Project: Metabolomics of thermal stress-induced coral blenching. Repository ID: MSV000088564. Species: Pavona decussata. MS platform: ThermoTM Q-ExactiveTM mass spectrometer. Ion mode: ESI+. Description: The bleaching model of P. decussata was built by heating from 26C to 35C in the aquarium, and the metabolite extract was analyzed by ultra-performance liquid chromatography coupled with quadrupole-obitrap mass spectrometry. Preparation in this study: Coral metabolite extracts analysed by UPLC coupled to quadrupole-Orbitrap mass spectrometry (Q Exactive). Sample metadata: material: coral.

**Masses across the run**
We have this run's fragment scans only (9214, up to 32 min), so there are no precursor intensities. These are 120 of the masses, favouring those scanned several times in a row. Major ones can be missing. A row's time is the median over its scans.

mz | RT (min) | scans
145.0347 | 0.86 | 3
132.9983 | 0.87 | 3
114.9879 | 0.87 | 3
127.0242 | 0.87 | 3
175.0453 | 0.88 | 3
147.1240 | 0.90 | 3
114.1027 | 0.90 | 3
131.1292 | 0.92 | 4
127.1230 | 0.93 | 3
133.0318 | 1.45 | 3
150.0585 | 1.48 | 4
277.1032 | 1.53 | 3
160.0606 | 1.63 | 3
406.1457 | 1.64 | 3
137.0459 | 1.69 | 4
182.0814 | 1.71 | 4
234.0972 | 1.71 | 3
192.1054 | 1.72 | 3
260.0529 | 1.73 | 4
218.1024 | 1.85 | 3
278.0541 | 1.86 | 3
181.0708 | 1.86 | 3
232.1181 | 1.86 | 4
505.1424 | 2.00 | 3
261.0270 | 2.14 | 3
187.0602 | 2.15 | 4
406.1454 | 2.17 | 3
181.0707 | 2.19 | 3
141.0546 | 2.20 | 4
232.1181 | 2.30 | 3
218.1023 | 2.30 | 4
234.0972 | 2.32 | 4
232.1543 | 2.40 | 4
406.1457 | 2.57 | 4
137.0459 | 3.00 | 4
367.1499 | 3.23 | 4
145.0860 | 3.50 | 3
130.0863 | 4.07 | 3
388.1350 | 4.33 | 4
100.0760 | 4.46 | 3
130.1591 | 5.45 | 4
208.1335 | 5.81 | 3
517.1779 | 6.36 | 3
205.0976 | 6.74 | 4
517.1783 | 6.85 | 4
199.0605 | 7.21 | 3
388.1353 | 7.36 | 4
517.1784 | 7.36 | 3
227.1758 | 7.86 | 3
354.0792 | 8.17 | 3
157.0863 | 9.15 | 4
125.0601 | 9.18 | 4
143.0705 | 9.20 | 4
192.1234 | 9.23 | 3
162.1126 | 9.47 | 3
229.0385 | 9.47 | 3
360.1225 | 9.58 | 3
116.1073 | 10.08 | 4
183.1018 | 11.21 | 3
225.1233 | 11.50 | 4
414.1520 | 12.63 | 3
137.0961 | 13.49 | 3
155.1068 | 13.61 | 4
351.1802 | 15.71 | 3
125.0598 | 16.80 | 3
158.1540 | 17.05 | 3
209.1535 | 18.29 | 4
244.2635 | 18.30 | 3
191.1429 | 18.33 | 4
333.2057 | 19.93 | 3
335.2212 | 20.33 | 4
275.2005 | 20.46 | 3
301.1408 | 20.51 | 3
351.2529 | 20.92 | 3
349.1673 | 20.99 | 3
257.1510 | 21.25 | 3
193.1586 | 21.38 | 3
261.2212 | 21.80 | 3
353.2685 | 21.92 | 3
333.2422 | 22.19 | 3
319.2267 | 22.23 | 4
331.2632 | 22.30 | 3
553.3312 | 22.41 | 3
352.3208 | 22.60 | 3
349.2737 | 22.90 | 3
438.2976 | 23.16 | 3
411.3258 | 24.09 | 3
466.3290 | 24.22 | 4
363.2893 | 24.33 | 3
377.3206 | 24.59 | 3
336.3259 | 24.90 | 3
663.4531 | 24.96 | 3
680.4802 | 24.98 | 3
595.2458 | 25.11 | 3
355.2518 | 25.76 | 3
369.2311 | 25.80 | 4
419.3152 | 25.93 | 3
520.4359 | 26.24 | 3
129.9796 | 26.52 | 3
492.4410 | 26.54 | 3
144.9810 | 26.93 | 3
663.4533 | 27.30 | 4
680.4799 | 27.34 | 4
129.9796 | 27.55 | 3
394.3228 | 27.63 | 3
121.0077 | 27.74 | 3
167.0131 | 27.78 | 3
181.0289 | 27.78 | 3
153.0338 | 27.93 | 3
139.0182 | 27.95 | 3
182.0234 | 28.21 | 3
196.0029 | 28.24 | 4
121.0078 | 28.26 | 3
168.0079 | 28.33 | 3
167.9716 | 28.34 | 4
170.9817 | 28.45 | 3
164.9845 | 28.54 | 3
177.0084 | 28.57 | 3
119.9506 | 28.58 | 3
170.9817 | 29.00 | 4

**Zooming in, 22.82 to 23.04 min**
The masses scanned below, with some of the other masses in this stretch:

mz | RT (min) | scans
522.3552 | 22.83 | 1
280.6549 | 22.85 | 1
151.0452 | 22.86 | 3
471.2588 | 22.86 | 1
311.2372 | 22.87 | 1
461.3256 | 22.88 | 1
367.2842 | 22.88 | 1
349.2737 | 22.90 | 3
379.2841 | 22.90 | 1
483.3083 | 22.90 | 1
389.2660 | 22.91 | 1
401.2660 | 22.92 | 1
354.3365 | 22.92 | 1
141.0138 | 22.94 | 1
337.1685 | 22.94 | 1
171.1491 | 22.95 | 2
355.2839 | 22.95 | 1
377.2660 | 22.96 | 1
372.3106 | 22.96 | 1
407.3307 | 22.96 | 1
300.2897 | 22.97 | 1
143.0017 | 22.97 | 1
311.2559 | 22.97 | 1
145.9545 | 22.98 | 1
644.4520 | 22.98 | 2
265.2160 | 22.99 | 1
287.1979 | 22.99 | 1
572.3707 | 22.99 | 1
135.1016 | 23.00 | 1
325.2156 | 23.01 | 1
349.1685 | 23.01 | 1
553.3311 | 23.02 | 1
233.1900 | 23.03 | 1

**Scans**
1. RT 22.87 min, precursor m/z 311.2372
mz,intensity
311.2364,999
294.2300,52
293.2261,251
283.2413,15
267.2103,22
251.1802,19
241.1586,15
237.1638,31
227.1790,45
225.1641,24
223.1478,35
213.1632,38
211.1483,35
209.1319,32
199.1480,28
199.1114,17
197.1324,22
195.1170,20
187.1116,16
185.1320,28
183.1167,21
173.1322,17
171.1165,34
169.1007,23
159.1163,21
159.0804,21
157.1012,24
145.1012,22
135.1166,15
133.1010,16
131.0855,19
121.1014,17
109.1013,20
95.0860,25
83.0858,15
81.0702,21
A weak lead: FA 22:6, C22H32O2, [M+H-H2O]+. Estimated probability 0.62.
Assigned peaks:
311.2364 C22H31O+ (precursor)
293.2261 C22H29+ loss of H2O
267.2103 C20H27+ loss of C2H4O
251.1802 C19H23+ loss of C3H8O
241.1586 C17H21O+ loss of C5H10
237.1638 C18H21+ loss of C4H10O
227.1790 C17H23+ loss of C5H8O
225.1641 C17H21+ loss of C5H10O
223.1478 C17H19+ loss of C5H12O
211.1483 C16H19+ loss of C6H12O
199.1480 C15H19+ loss of C7H12O
199.1114 C14H15O+ loss of C8H16
197.1324 C15H17+ loss of C7H14O
195.1170 C15H15+ loss of C7H16O
187.1116 C13H15O+ loss of C9H16
185.1320 C14H17+ loss of C8H14O
183.1167 C14H15+ loss of C8H16O
173.1322 C13H17+ loss of C9H14O
171.1165 C13H15+ loss of C9H16O
169.1007 C13H13+ loss of C9H18O
159.1163 C12H15+ loss of C10H16O
159.0804 C11H11O+ loss of C11H20
157.1012 C12H13+ loss of C10H18O
145.1012 C11H13+ loss of C11H18O
135.1166 C10H15+ loss of C12H16O
133.1010 C10H13+ loss of C12H18O
131.0855 C10H11+ loss of C12H20O
121.1014 C9H13+ loss of C13H18O
109.1013 C8H13+
95.0860 C7H11+
83.0858 C6H11+
81.0702 C6H9+

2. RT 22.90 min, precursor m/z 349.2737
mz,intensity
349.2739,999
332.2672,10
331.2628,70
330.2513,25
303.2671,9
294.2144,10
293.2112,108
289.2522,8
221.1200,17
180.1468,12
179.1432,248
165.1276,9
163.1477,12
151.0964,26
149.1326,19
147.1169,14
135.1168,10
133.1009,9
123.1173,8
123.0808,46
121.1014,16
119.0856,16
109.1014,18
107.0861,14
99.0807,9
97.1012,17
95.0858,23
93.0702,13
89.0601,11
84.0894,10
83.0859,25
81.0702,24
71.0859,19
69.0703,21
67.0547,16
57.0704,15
Ion formula C22H37O3+; adduct and structure open. Estimated probability 0.99.
Assigned peaks:
349.2739 C22H37O3+ (precursor)
331.2628 C22H35O2+ loss of H2O
293.2112 C18H29O3+ loss of C4H8
179.1432 C12H19O+ loss of C10H18O2
163.1477 C12H19+ loss of C10H18O3
149.1326 C11H17+
147.1169 C11H15+
135.1168 C10H15+
123.0808 C8H11O+
121.1014 C9H13+
119.0856 C9H11+
109.1014 C8H13+
107.0861 C8H11+
97.1012 C7H13+
95.0858 C7H11+
93.0702 C7H9+
83.0859 C6H11+
81.0702 C6H9+
71.0859 C5H11+
69.0703 C5H9+
67.0547 C5H7+
57.0704 C4H9+

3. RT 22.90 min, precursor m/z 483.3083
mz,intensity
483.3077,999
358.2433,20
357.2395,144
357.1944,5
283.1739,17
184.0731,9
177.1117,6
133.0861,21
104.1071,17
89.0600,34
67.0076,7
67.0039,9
C28H44NaO5+; most likely C28H44O5 as [M+Na]+. No structure assigned. Another ion of the same compound would help confirm this. Estimated probability 0.75.
Assigned peaks:
483.3077 C28H44NaO5+ (precursor)
357.2395 C21H34NaO3+ loss of C7H10O2

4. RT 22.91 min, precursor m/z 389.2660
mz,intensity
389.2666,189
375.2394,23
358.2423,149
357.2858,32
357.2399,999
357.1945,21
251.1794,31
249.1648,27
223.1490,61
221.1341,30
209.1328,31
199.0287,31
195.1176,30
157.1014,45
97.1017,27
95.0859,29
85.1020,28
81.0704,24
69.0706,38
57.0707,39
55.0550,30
C22H38NaO4+; most likely C22H38O4 as [M+Na]+. No structure assigned. A better scan would help confirm this. Estimated probability 0.75.
Assigned peaks:
389.2666 C22H38NaO4+ (precursor)
357.2399 C21H34NaO3+ loss of CH4O
157.1014 C12H13+

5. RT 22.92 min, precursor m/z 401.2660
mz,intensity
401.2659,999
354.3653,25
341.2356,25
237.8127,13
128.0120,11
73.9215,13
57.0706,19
Ion formula C23H38NaO4+; adduct and structure open. Another ion of the same compound would help confirm this.

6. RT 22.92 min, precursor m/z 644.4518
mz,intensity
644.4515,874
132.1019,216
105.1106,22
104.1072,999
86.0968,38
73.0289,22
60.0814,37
Ranked ion formulas (unconfirmed): C38H62NO7+ 0.80. The first would be C38H61NO7 as [M+H]+. Under C38H62NO7+: peaks explained: 132.1019 C6H14NO2+, 104.1072 C5H14NO+.

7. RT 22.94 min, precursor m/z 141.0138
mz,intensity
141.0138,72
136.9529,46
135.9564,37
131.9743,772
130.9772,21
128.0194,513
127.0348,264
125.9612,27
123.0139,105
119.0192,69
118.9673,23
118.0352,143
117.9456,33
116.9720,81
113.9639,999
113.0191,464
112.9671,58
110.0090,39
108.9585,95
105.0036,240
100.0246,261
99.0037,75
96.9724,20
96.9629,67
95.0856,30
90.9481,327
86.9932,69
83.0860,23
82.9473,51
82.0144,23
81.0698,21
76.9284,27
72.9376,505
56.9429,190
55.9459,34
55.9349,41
Likely inorganic or metal-containing ion. Estimated probability 0.80.

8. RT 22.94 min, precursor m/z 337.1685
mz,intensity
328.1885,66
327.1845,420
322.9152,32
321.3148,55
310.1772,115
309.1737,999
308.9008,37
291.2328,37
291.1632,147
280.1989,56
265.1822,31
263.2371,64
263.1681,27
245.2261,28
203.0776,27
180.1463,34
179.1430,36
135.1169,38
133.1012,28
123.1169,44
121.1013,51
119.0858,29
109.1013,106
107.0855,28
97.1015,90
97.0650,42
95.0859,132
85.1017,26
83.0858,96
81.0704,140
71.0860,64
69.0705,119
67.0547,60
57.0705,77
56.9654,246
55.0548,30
Losses from the precursor: CO to 309.1737, CH2O2 to 291.1632. By mass alone: 121.1013 C9H13+, 109.1013 C8H13+, 97.1015 C7H13+, 95.0859 C7H11+, 83.0858 C6H11+, 81.0704 C6H9+, 71.0860 C5H11+, 69.0705 C5H9+, 67.0547 C5H7+, 57.0705 C4H9+.

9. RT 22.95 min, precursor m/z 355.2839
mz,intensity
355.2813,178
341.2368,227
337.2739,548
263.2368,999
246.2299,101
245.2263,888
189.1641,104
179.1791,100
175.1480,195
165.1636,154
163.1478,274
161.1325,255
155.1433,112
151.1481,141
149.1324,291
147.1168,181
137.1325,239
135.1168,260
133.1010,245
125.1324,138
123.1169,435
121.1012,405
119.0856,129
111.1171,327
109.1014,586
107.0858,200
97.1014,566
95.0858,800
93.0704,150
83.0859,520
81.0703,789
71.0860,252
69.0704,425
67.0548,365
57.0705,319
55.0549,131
C21H39O4+; most likely C21H38O4 as [M+H]+. No structure assigned. Estimated probability 0.97.
Assigned peaks:
355.2813 C21H39O4+ (precursor)
337.2739 C21H37O3+ loss of H2O
263.2368 C18H31O+ loss of C3H8O3
245.2263 C18H29+
189.1641 C14H21+
179.1791 C13H23+ loss of C8H16O4
175.1480 C13H19+
165.1636 C12H21+ loss of C9H18O4
163.1478 C12H19+ loss of C9H20O4
161.1325 C12H17+
155.1433 C10H19O+
151.1481 C11H19+
149.1324 C11H17+
147.1168 C11H15+
137.1325 C10H17+
135.1168 C10H15+
133.1010 C10H13+
125.1324 C9H17+
123.1169 C9H15+
121.1012 C9H13+
119.0856 C9H11+
111.1171 C8H15+
109.1014 C8H13+
107.0858 C8H11+
97.1014 C7H13+
95.0858 C7H11+
93.0704 C7H9+
83.0859 C6H11+
81.0703 C6H9+
71.0860 C5H11+
69.0704 C5H9+
67.0548 C5H7+
57.0705 C4H9+
55.0549 C4H7+

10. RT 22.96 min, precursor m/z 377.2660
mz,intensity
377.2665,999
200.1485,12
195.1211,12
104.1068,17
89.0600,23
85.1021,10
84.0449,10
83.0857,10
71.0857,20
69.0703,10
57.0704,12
Elutes with scan 9, and together they fit one molecule, C21H38O4, as [M+H]+ there and [M+Na]+ here. Probably MG 18:2, C21H38O4, as [M+Na]+. Another ion of the same compound would help confirm this. Estimated probability 0.78.
Assigned peaks:
377.2665 C21H38NaO4+ (precursor)
85.1021 C6H13+
83.0857 C6H11+
71.0857 C5H11+
69.0703 C5H9+
57.0704 C4H9+

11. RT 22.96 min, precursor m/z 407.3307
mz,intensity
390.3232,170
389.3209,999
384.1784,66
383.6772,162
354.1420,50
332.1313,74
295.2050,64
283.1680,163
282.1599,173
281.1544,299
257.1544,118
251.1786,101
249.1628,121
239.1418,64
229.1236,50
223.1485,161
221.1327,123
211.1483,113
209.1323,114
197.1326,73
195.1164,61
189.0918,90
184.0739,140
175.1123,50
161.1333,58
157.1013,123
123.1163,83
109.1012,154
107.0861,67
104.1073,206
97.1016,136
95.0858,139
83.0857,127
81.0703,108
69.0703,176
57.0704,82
Ion formula probably C29H43O+. Estimated probability 0.78. Class: Steroids and steroid derivatives.
Assigned peaks:
389.3209 C29H41+ loss of H2O
223.1485 C17H19+ loss of C12H24O
221.1327 C17H17+ loss of C12H26O
211.1483 C16H19+ loss of C13H24O
209.1323 C16H17+ loss of C13H26O
197.1326 C15H17+
195.1164 C15H15+
175.1123 C12H15O+
161.1333 C12H17+
157.1013 C12H13+
123.1163 C9H15+
109.1012 C8H13+
107.0861 C8H11+
97.1016 C7H13+
95.0858 C7H11+
83.0857 C6H11+
81.0703 C6H9+
69.0703 C5H9+
57.0704 C4H9+

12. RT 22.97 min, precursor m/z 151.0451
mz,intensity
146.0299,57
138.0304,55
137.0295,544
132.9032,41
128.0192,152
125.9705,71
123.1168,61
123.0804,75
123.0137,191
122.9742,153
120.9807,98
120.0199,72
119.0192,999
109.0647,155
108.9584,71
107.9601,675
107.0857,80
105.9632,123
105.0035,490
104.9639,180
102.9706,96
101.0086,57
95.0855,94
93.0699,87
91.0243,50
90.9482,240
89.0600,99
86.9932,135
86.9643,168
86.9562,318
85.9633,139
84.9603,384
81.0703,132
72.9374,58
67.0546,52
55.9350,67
Losses from the precursor: C2H4 to 123.0137, CH4O to 119.0192, C2H6O to 105.0035.

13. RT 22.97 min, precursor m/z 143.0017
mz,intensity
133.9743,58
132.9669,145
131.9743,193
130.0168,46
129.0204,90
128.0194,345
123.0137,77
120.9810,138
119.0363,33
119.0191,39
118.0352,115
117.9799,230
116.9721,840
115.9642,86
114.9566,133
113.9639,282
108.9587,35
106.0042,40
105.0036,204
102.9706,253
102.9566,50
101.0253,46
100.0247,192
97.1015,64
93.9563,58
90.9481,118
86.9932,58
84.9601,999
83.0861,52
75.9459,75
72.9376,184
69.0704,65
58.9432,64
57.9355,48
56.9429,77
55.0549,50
Likely inorganic or metal-containing ion. Estimated probability 0.80.

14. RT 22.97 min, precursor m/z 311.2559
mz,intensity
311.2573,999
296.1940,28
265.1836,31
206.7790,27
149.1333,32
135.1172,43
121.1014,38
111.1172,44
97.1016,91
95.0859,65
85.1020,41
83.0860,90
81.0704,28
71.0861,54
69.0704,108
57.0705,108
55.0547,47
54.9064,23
By mass alone: 111.1172 C8H15+, 97.1016 C7H13+, 95.0859 C7H11+, 85.1020 C6H13+, 83.0860 C6H11+, 81.0704 C6H9+, 71.0861 C5H11+, 69.0704 C5H9+, 57.0705 C4H9+, 55.0547 C4H7+. Ranked ion formulas (unconfirmed): C17H36NaO3+ 0.12.

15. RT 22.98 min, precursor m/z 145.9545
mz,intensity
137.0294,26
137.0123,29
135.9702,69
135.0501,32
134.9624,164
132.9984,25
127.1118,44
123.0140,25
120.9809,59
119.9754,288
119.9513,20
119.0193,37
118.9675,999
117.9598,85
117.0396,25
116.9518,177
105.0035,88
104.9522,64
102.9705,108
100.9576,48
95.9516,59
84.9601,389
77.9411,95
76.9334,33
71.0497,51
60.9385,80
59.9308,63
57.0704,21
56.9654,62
Likely inorganic or metal-containing ion. Estimated probability 0.80.

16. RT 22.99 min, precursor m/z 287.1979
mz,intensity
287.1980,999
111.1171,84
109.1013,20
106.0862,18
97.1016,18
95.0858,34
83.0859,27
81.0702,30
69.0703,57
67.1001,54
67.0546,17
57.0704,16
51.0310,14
A weak lead: FA 16:3 methyl ester, C17H28O2, [M+Na]+. Another ion of the same compound would help confirm this. Estimated probability 0.64.
Assigned peaks:
287.1980 C17H28NaO2+ (precursor)
111.1171 C8H15+ loss of C9H13NaO2
109.1013 C8H13+ loss of C9H15NaO2
97.1016 C7H13+ loss of C10H15NaO2
95.0858 C7H11+ loss of C10H17NaO2
83.0859 C6H11+
81.0702 C6H9+
69.0703 C5H9+
67.0546 C5H7+
57.0704 C4H9+

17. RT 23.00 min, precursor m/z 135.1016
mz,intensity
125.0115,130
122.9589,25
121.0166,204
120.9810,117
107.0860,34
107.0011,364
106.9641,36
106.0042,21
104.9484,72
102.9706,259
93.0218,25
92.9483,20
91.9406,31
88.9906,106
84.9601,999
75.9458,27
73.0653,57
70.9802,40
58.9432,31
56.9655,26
C6H15O3+; most likely C6H14O3 as [M+H]+. No structure assigned. Some main peaks are unassigned, so the spectrum may be mixed.

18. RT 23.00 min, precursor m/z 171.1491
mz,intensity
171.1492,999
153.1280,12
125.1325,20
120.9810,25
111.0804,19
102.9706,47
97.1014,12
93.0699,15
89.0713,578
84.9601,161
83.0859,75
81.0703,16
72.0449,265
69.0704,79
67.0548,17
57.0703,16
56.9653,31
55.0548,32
Tentatively 3-Cyclohexyl-1,1-dimethylurea, CN(C)C(=O)NC1CCCCC1 (C9H18N2O, [M+H]+). Estimated probability 0.62.
Structure candidates for C9H18N2O [M+H]+, most likely first:
3-Cyclohexyl-1,1-dimethylurea, CN(C)C(=O)NC1CCCCC1 0.62
none of these 0.38
Assigned peaks:
171.1492 C9H19N2O+ (precursor)
89.0713 C3H9N2O+ loss of C6H10
83.0859 C6H11+ loss of C3H8N2O
72.0449 C3H6NO+ loss of C6H13N
69.0704 C5H9+ loss of C4H10N2O
55.0548 C4H7+ loss of C5H12N2O

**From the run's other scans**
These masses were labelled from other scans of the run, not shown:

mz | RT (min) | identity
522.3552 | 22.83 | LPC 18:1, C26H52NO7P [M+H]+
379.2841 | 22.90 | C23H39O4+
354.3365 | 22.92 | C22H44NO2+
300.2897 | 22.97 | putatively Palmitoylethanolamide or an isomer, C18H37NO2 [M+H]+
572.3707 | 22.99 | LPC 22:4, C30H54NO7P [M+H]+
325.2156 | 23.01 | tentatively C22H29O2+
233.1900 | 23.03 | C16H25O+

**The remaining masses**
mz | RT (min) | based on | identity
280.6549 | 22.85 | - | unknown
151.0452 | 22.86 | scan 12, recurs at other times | unknown (perhaps background, or a peak's tail)
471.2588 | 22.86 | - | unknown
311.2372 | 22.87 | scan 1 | tentatively FA 22:6, C22H32O2 [M+H-H2O]+
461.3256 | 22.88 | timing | probably [M+H]+ of the molecule that gives 483.3083 (C28H44O5)
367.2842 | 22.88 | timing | probably [M+H]+ of the molecule that gives 389.2660 (C22H38O4)
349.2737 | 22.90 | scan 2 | C22H37O3+
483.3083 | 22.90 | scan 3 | probably C28H44O5 [M+Na]+
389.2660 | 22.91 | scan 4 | probably C22H38O4 [M+Na]+
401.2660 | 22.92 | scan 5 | probably C23H38NaO4+
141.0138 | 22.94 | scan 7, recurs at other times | probably an inorganic or metal-containing ion (perhaps background, or a peak's tail)
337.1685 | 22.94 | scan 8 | unknown
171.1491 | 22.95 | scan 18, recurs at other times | tentatively 3-Cyclohexyl-1,1-dimethylurea, C9H18N2O [M+H]+ (perhaps background, or a peak's tail)
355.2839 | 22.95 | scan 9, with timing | probably [M+H]+ of the molecule that gives 377.2660 (likely MG 18:2)
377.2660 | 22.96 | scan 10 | likely MG 18:2, C21H38O4 [M+Na]+
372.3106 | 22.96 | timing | probably [M+NH4]+ of the molecule that gives 377.2660 (likely MG 18:2)
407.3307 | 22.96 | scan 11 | tentatively C29H43O+
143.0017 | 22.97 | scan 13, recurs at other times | probably an inorganic or metal-containing ion (perhaps background, or a peak's tail)
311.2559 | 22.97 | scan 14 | unknown
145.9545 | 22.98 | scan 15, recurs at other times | probably an inorganic or metal-containing ion (perhaps background, or a peak's tail)
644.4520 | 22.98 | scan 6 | unknown
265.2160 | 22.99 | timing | probably [M+H]+ of the molecule that gives 287.1979 (tentatively FA 16:3 methyl ester)
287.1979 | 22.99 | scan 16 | tentatively FA 16:3 methyl ester, C17H28O2 [M+Na]+
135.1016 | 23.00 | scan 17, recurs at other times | probably C6H14O3 [M+H]+ (the spectrum may be mixed) (perhaps background, or a peak's tail)
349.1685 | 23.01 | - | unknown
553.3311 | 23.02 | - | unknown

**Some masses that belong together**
- At 22.90 min, 2 masses probably come from one molecule, C28H44O5: 483.3083 [M+Na]+ and 461.3256 [M+H]+.
- At 22.91 min, 2 masses probably come from one molecule, C22H38O4: 389.2660 [M+Na]+ and 367.2842 [M+H]+.
- At 22.96 min, 3 masses probably come from one molecule, likely MG 18:2 (C21H38O4): 377.2660 [M+Na]+, 355.2839 [M+H]+ and 372.3106 [M+NH4]+.
- At 22.99 min, 2 masses probably come from one molecule, tentatively FA 16:3 methyl ester (C17H28O2): 287.1979 [M+Na]+ and 265.2160 [M+H]+.